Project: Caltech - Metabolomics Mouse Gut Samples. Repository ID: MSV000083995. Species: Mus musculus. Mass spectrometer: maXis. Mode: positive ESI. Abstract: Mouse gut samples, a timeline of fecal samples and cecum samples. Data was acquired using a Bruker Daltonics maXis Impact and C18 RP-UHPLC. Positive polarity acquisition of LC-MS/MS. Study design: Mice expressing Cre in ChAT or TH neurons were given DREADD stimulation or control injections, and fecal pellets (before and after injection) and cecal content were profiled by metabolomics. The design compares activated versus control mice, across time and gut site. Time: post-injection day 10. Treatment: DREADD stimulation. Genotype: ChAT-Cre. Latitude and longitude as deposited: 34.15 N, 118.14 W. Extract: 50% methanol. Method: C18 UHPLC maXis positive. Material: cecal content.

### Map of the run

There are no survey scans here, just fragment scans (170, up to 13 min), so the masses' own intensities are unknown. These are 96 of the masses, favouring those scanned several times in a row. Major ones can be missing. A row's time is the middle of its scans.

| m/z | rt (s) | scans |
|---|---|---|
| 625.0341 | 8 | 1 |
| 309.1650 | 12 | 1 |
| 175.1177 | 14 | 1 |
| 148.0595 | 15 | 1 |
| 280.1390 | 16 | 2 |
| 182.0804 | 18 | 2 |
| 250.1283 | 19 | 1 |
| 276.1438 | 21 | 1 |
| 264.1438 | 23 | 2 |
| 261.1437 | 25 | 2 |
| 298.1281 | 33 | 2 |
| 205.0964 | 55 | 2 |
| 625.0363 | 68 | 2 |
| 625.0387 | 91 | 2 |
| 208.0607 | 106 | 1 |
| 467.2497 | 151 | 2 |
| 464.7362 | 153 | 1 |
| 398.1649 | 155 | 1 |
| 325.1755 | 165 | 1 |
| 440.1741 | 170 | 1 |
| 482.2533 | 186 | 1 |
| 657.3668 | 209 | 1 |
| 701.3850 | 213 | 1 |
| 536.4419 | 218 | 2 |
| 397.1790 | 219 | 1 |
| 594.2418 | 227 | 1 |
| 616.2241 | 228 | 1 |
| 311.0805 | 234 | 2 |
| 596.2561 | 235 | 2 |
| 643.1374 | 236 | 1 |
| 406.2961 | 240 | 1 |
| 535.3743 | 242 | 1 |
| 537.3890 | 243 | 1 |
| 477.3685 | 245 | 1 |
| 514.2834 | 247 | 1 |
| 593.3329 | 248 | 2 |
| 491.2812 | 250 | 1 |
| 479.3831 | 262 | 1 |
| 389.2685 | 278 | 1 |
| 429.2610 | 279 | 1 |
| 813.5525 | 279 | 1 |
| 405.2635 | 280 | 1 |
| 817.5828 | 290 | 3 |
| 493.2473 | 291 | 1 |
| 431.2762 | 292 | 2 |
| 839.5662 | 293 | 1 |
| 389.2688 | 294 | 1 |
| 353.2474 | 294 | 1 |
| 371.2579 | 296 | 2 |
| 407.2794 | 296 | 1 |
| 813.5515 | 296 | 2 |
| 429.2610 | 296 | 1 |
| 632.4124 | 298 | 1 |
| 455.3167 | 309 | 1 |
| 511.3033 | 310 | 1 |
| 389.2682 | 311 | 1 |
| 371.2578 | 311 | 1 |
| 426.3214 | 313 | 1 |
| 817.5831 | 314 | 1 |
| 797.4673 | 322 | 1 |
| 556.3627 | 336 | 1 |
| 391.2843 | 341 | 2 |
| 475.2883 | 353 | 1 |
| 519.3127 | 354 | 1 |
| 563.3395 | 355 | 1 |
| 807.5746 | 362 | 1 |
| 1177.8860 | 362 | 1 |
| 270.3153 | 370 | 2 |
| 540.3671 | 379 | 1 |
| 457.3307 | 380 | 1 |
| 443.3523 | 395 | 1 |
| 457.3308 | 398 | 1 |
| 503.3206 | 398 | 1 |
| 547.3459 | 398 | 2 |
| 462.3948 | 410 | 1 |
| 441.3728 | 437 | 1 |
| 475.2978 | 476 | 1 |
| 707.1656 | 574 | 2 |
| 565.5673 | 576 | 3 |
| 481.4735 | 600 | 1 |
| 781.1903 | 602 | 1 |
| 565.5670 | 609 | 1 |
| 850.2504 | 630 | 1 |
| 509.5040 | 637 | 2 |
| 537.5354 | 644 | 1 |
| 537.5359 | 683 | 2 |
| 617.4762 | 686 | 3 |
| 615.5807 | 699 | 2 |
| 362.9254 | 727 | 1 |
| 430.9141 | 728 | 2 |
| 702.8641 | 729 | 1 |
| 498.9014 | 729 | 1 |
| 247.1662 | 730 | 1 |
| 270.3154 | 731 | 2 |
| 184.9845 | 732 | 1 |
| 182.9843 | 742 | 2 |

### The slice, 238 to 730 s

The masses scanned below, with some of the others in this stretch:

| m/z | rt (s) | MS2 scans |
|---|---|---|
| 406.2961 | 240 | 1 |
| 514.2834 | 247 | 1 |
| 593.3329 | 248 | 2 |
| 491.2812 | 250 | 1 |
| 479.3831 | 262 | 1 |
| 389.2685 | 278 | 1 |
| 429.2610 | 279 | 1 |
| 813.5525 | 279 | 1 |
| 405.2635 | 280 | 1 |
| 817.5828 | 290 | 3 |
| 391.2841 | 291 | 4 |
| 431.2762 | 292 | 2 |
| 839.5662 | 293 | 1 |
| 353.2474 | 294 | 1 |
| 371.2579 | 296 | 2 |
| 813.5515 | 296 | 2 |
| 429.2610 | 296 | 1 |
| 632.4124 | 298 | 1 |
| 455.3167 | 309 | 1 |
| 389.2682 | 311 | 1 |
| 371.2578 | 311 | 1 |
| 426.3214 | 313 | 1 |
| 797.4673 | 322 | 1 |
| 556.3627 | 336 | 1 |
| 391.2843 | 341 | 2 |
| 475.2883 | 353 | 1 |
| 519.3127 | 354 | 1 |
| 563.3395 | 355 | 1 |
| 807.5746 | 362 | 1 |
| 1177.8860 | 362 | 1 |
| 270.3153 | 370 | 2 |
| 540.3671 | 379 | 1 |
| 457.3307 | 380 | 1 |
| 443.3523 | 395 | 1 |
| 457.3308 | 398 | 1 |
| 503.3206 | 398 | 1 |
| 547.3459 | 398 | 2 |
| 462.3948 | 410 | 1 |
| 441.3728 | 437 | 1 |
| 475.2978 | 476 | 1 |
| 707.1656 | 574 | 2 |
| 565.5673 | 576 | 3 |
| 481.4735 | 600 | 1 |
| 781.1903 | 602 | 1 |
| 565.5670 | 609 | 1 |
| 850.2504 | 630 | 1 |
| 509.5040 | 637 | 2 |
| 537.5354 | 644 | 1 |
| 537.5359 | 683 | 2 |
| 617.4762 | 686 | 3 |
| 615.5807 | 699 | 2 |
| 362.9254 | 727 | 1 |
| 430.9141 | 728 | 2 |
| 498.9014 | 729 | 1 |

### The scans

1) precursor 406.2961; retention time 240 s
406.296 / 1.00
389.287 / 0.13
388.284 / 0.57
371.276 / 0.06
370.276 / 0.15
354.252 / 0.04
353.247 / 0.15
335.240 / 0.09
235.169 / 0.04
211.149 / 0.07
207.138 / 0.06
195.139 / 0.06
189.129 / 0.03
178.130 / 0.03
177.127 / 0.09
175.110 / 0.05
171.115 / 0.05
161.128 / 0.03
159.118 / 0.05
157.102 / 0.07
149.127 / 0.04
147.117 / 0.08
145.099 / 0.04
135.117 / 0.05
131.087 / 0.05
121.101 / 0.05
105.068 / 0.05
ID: Neutral losses: H2O to 388.284. Fragments with one fitting formula: 161.128 C7H17N2O2+, 149.127 C6H17N2O2+, 147.117 C11H15+. Formula: undetermined. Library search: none.

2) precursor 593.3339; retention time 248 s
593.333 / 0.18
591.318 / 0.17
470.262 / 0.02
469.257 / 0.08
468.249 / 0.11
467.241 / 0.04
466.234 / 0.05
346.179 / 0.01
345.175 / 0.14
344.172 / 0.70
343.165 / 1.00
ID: Likely formula C33H44N4O6 ([M+H]+, ion C33H45N4O6+).
Peaks:
- 343.165 = C22H21N3O+•
- 344.172 = C19H24N2O4+•
- 466.234 = C31H32NO3+
- 467.241 = C28H35O6+ loss of C5H10N4
- 468.249 = C31H34NO3+
- 469.257 = C28H37O6+ loss of C5H8N4
- 593.333 = C33H45N4O6+ (precursor)
Candidates for C33H44N4O6 [M+H]+, with the chance of each:
- CCC1=C(C)C(=O)NC1CC1=NC(=Cc2[nH]c(CC3NC(=O)C(CC)C3C)c(C)c2CCC(=O)O)C(CCC(=O)O)=C1C (in silico), p=0.12
- CCC=C(C)C(Cc1[nH]c(C=C2N=C(CC3NC(=O)C(C)=C3CC)C(C)=C2CCC(=O)O)c(CCC(=O)O)c1C)NC=O, p=0.04
- something else, p=0.84

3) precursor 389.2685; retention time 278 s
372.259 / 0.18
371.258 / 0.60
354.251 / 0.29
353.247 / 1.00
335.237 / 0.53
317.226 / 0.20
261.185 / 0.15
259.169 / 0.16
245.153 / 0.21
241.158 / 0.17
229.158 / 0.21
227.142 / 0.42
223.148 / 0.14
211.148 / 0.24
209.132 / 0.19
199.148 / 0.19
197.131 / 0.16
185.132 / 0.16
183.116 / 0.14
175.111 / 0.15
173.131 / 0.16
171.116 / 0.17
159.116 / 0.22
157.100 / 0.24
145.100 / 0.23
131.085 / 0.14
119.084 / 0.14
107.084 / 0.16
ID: Composition C24H37O4+; not identified further. Likely class: Steroids and steroid derivatives.
Peaks:
- 119.084 = C9H11+
- 131.085 = C10H11+
- 145.100 = C11H13+
- 157.100 = C12H13+
- 159.116 = C12H15+
- 171.116 = C13H15+
- 173.131 = C13H17+
- 175.111 = C12H15O+
- 183.116 = C14H15+
- 185.132 = C14H17+
- 197.131 = C15H17+ loss of C9H20O4
- 199.148 = C15H19+ loss of C9H18O4
- 227.142 = C16H19O+ loss of C8H18O3
- 229.158 = C16H21O+ loss of C8H16O3
- 241.158 = C17H21O+ loss of C7H16O3
- 245.153 = C16H21O2+ loss of C8H16O2

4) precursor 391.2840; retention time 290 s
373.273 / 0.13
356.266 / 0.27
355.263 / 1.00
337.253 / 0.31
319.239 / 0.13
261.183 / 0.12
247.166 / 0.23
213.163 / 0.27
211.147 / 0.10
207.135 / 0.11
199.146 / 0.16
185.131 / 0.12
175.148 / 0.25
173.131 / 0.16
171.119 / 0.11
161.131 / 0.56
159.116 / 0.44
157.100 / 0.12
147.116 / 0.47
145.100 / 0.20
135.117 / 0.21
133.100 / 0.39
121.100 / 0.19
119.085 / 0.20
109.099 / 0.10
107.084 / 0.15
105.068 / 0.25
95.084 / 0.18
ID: Likely formula C24H38O4 ([M+H]+, ion C24H39O4+). Likely class: Steroids and steroid derivatives.
Peaks:
- 119.085 = C9H11+
- 121.100 = C9H13+
- 133.100 = C10H13+
- 145.100 = C11H13+
- 147.116 = C11H15+
- 157.100 = C12H13+
- 159.116 = C12H15+
- 161.131 = C12H17+
- 173.131 = C13H17+
- 185.131 = C14H17+
- 199.146 = C15H19+ loss of C9H20O4
- 211.147 = C16H19+
- 213.163 = C16H21+ loss of C8H18O4
- 261.183 = C17H25O2+ loss of C7H14O2
- 373.273 = C24H37O3+ loss of H2O
Candidates, with the chance of each:
- CC(CCC(=O)O)C1CCC2C3CC(=O)C4CC(O)CCC4(C)C3CCC12C as [M+H]+, p=0.16
- 3beta,7beta-Dihydroxychol-5-en-24-oic Acid, CC(CCC(=O)O)C1CCC2C3C(O)C=C4CC(O)CCC4(C)C3CCC12C as [M+H]+, p=0.06
- Muricholic acid, CC(CCC(=O)O)C1CCC2C3C(O)C(O)C4CC(O)CCC4(C)C3CCC12C as [M+H-H2O]+, p=0.04
- 12alpha-hydroxy-3-oxo-5beta-cholan-24-oate, CC(CCC(=O)O)C1CCC2C3CCC4CC(=O)CCC4(C)C3CC(O)C12C as [M+H]+, p=0.04
- something else, p=0.70

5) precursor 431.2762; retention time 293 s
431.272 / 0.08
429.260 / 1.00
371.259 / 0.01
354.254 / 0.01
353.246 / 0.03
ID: Best ion formula, uncertain: C24H40NaO5+.

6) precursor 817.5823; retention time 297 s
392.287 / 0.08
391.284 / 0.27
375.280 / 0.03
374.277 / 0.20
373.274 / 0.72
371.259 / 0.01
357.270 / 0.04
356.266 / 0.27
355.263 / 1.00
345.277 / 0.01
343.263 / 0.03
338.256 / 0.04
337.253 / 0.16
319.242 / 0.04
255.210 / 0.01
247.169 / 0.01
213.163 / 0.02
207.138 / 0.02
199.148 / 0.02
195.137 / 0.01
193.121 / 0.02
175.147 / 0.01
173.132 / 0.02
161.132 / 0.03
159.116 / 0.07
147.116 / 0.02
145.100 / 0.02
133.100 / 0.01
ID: Composition C48H81O10+; not identified further. A better scan would help confirm this.

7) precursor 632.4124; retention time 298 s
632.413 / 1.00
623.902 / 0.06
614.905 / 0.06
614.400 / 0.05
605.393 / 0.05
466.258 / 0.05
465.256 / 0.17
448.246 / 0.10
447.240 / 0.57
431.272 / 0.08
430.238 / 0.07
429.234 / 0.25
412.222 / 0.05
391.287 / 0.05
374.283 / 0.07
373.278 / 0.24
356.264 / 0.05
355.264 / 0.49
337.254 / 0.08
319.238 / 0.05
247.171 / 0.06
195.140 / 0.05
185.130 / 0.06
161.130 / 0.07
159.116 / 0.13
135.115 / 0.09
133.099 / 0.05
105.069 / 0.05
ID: Fragments with one fitting formula: 159.116 C12H15+, 135.115 C10H15+, 105.069 C8H9+. Formula: undetermined. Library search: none.

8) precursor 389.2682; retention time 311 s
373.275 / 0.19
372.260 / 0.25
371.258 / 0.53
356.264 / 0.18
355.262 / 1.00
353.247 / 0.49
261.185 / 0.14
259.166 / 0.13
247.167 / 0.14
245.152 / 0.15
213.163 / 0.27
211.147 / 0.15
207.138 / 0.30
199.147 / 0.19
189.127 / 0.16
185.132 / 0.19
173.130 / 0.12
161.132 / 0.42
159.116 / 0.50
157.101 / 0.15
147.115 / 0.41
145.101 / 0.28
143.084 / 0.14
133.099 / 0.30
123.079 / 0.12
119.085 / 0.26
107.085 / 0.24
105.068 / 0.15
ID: Composition C24H37O4+; not identified further. Likely class: Steroids and steroid derivatives.
Peaks:
- 107.085 = C8H11+
- 119.085 = C9H11+
- 123.079 = C8H11O+
- 133.099 = C10H13+
- 145.101 = C11H13+
- 157.101 = C12H13+
- 159.116 = C12H15+
- 161.132 = C12H17+
- 185.132 = C14H17+
- 189.127 = C13H17O+
- 199.147 = C15H19+ loss of C9H18O4
- 207.138 = C13H19O2+ loss of C11H18O2
- 211.147 = C16H19+ loss of C8H18O4
- 213.163 = C16H21+ loss of C8H16O4
- 245.152 = C16H21O2+ loss of C8H16O2
- 247.167 = C16H23O2+ loss of C8H14O2

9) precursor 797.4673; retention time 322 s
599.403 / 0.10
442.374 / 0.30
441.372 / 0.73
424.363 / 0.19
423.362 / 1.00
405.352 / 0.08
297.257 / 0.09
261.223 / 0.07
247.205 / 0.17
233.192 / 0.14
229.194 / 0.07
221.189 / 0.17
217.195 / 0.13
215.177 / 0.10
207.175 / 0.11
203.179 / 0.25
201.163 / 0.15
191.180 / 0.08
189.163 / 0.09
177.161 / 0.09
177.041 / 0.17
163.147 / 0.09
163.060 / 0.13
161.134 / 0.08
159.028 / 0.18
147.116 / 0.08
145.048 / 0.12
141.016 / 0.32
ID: Composition C42H69O14+; not identified further. Another ion of the same compound would help confirm this.

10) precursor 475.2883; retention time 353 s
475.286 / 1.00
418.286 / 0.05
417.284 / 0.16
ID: Likely formula C22H44O9 ([M+Na]+, ion C22H44NaO9+).
Peaks:
- 417.284 = C22H41O7+
- 475.286 = C22H44NaO9+ (precursor)
Candidates for C22H44O9 [M+Na]+, with the chance of each:
- CCCCCCCCOCCOCCOCCOCCOCCOCCOCC(=O)O, p=0.46
- something else, p=0.54

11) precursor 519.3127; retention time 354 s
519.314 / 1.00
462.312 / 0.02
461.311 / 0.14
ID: Best ion formula, uncertain: C25H44N4NaO6+. A better scan would help confirm this.
Peaks:
- 461.311 = C25H41N4O4+
- 519.314 = C25H44N4NaO6+ (precursor)

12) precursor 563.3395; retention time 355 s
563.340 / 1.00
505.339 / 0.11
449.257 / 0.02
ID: Composition C26H52NaO11+; not identified further. A better scan would help confirm this.

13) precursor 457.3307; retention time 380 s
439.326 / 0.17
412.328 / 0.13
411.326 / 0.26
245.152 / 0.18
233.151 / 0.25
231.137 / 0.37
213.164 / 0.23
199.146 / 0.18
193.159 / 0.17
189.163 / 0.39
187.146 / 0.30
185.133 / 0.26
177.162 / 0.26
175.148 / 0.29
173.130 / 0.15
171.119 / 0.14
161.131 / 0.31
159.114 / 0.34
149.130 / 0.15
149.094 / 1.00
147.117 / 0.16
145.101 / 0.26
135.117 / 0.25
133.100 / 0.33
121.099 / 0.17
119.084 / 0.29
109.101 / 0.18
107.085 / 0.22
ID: Likely formula C29H44O4 ([M+H]+, ion C29H45O4+).
Peaks:
- 107.085 = C8H11+
- 109.101 = C8H13+
- 133.100 = C10H13+
- 135.117 = C10H15+
- 145.101 = C11H13+
- 147.117 = C11H15+
- 149.094 = C10H13O+
- 161.131 = C12H17+
- 175.148 = C13H19+
- 177.162 = C13H21+
- 189.163 = C14H21+
- 231.137 = C15H19O2+
- 245.152 = C16H21O2+
Candidates for C29H44O4 [M+H]+, with the chance of each:
- 30-Norhederagenin, C=C1CCC2(C(=O)O)CCC3(C)C(=CCC4C5(C)CCC(O)C(C)(CO)C5CCC43C)C2C1, p=0.08
- CC(C)=CCCC1=C2C(CC3(C)C2CC(O)C2C4(C)CCC(O)C(C)C4CCC23C)OC1=O, p=0.05
- something else, p=0.87

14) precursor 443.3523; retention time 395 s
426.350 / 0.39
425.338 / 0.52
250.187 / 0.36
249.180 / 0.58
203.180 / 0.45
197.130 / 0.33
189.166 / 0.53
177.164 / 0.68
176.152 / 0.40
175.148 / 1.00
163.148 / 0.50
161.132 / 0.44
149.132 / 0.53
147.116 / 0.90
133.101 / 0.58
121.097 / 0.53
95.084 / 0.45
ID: Best ion formula, uncertain: C29H47O3+. A better scan would help confirm this.
Peaks:
- 95.084 = C7H11+
- 147.116 = C11H15+
- 149.132 = C11H17+
- 161.132 = C12H17+
- 163.148 = C12H19+
- 175.148 = C13H19+
- 197.130 = C15H17+
- 425.338 = C29H45O2+ loss of H2O

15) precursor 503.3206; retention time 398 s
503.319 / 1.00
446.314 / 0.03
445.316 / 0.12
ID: Best ion formula, uncertain: C24H48NaO9+.

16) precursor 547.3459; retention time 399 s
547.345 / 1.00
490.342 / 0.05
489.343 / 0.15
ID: Best ion formula, uncertain: C26H52NaO10+. A better scan would help confirm this.

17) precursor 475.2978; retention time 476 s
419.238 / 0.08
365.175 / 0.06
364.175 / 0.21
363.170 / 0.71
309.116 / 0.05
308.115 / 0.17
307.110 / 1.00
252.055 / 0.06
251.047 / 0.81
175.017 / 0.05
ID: Likely formula C28H43O4P ([M+H]+, ion C28H44O4P+).

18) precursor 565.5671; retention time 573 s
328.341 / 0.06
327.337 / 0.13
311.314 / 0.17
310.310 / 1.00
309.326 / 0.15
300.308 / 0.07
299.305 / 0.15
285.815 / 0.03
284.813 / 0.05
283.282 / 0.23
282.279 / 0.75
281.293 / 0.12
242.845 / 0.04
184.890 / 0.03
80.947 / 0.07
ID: Best ion formula, uncertain: C36H73N2O2+. The call may need more than this one scan.

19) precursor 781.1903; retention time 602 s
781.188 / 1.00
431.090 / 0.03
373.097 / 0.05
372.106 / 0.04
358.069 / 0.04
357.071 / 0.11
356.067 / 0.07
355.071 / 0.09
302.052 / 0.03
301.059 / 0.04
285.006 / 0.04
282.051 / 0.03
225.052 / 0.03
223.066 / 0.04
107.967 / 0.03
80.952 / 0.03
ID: Reads as siloxane background ion.

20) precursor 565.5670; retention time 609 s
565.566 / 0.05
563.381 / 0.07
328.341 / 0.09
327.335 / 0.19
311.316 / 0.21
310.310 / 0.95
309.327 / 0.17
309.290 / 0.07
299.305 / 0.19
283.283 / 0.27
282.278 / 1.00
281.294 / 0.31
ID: Likely N-[2-(hexadecanoylamino)ethyl]octadecanamide, CCCCCCCCCCCCCCCCCC(=O)NCCNC(=O)CCCCCCCCCCCCCCC or a close isomer (C36H72N2O2, [M+H]+). Likely class: Fatty Acyls.
Peaks:
- 281.294 = C18H37N2+
- 282.278 = C18H36NO+
- 299.305 = C18H39N2O+
- 327.335 = C20H43N2O+
- 565.566 = C36H73N2O2+ (precursor)

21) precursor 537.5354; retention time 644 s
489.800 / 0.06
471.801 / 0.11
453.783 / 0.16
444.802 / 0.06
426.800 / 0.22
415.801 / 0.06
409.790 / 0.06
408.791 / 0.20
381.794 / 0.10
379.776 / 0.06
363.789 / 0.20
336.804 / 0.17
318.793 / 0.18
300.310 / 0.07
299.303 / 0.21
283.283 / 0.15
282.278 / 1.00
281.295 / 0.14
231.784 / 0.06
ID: Tentatively N-[2-(hexadecanoylamino)ethyl]hexadecanamide, CCCCCCCCCCCCCCCC(=O)NCCNC(=O)CCCCCCCCCCCCCCC or a related isomer (C34H68N2O2, [M+H]+). Some main peaks are unassigned, so the spectrum may be mixed.

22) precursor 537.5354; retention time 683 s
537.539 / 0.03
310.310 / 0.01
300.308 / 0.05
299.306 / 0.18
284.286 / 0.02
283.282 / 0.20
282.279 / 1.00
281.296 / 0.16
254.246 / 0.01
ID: Composition C34H69N2O2+; not identified further. A better scan would help confirm this.

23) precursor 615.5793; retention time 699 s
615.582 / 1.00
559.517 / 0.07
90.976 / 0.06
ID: Reads as inorganic or metal-containing ion. A better scan would help confirm this.

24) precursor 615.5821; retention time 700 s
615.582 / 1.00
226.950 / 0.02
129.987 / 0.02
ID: Reads as inorganic or metal-containing ion. A better scan would help confirm this.

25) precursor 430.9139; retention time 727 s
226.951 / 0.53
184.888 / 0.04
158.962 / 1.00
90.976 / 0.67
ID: Reads as salt cluster ion.

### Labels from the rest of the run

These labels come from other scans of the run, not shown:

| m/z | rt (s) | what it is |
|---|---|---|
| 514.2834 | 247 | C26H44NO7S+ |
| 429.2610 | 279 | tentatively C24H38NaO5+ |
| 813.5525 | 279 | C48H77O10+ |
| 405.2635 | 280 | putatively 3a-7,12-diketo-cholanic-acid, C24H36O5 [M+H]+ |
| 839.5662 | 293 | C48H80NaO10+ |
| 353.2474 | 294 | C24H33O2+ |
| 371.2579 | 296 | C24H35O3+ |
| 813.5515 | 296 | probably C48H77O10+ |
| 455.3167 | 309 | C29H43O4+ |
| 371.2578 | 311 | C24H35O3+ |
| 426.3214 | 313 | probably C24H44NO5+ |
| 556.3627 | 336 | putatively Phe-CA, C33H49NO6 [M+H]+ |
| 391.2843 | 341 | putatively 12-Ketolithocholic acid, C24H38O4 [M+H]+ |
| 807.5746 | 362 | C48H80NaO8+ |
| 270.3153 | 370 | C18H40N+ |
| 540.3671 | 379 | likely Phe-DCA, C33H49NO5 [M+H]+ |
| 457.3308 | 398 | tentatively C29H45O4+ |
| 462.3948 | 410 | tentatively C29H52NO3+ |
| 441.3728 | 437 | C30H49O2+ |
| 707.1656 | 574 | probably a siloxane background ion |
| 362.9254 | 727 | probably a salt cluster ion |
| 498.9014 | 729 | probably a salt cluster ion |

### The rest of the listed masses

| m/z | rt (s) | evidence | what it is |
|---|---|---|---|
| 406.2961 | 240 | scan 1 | unlabelled |
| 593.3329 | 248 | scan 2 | probably C33H44N4O6 [M+H]+ |
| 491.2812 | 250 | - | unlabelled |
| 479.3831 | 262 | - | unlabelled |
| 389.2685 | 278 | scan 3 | C24H37O4+ |
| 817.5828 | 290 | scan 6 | probably C48H81O10+ |
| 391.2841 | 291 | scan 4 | probably C24H38O4 [M+H]+ |
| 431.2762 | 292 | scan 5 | tentatively C24H40NaO5+ |
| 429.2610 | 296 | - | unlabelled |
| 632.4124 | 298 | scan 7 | unlabelled |
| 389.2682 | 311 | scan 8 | C24H37O4+ |
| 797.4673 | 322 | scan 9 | probably C42H69O14+ |
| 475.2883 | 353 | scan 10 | probably C22H44O9 [M+Na]+ |
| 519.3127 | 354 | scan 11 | tentatively C25H44N4NaO6+ |
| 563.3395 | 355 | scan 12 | probably C26H52NaO11+ |
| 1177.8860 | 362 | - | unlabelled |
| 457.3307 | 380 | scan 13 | probably C29H44O4 [M+H]+ |
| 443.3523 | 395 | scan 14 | tentatively C29H47O3+ |
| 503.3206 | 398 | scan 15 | tentatively C24H48NaO9+ |
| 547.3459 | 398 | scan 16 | tentatively C26H52NaO10+ |
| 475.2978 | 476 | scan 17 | probably C28H43O4P [M+H]+ |
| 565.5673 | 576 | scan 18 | tentatively C36H73N2O2+ |
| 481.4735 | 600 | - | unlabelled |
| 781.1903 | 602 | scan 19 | probably a siloxane background ion |
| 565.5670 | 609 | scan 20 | likely N-[2-(hexadecanoylamino)ethyl]octadecanamide or an isomer, C36H72N2O2 [M+H]+, usually a lab contaminant |
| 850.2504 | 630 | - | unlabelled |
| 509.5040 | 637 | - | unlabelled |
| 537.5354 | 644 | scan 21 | tentatively N-[2-(hexadecanoylamino)ethyl]hexadecanamide or an isomer, C34H68N2O2 [M+H]+ (the spectrum may be mixed), usually a lab contaminant |
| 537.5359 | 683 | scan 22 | probably C34H69N2O2+ |
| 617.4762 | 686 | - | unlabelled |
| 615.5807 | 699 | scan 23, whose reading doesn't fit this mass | unlabelled |
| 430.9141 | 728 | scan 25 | probably a salt cluster ion |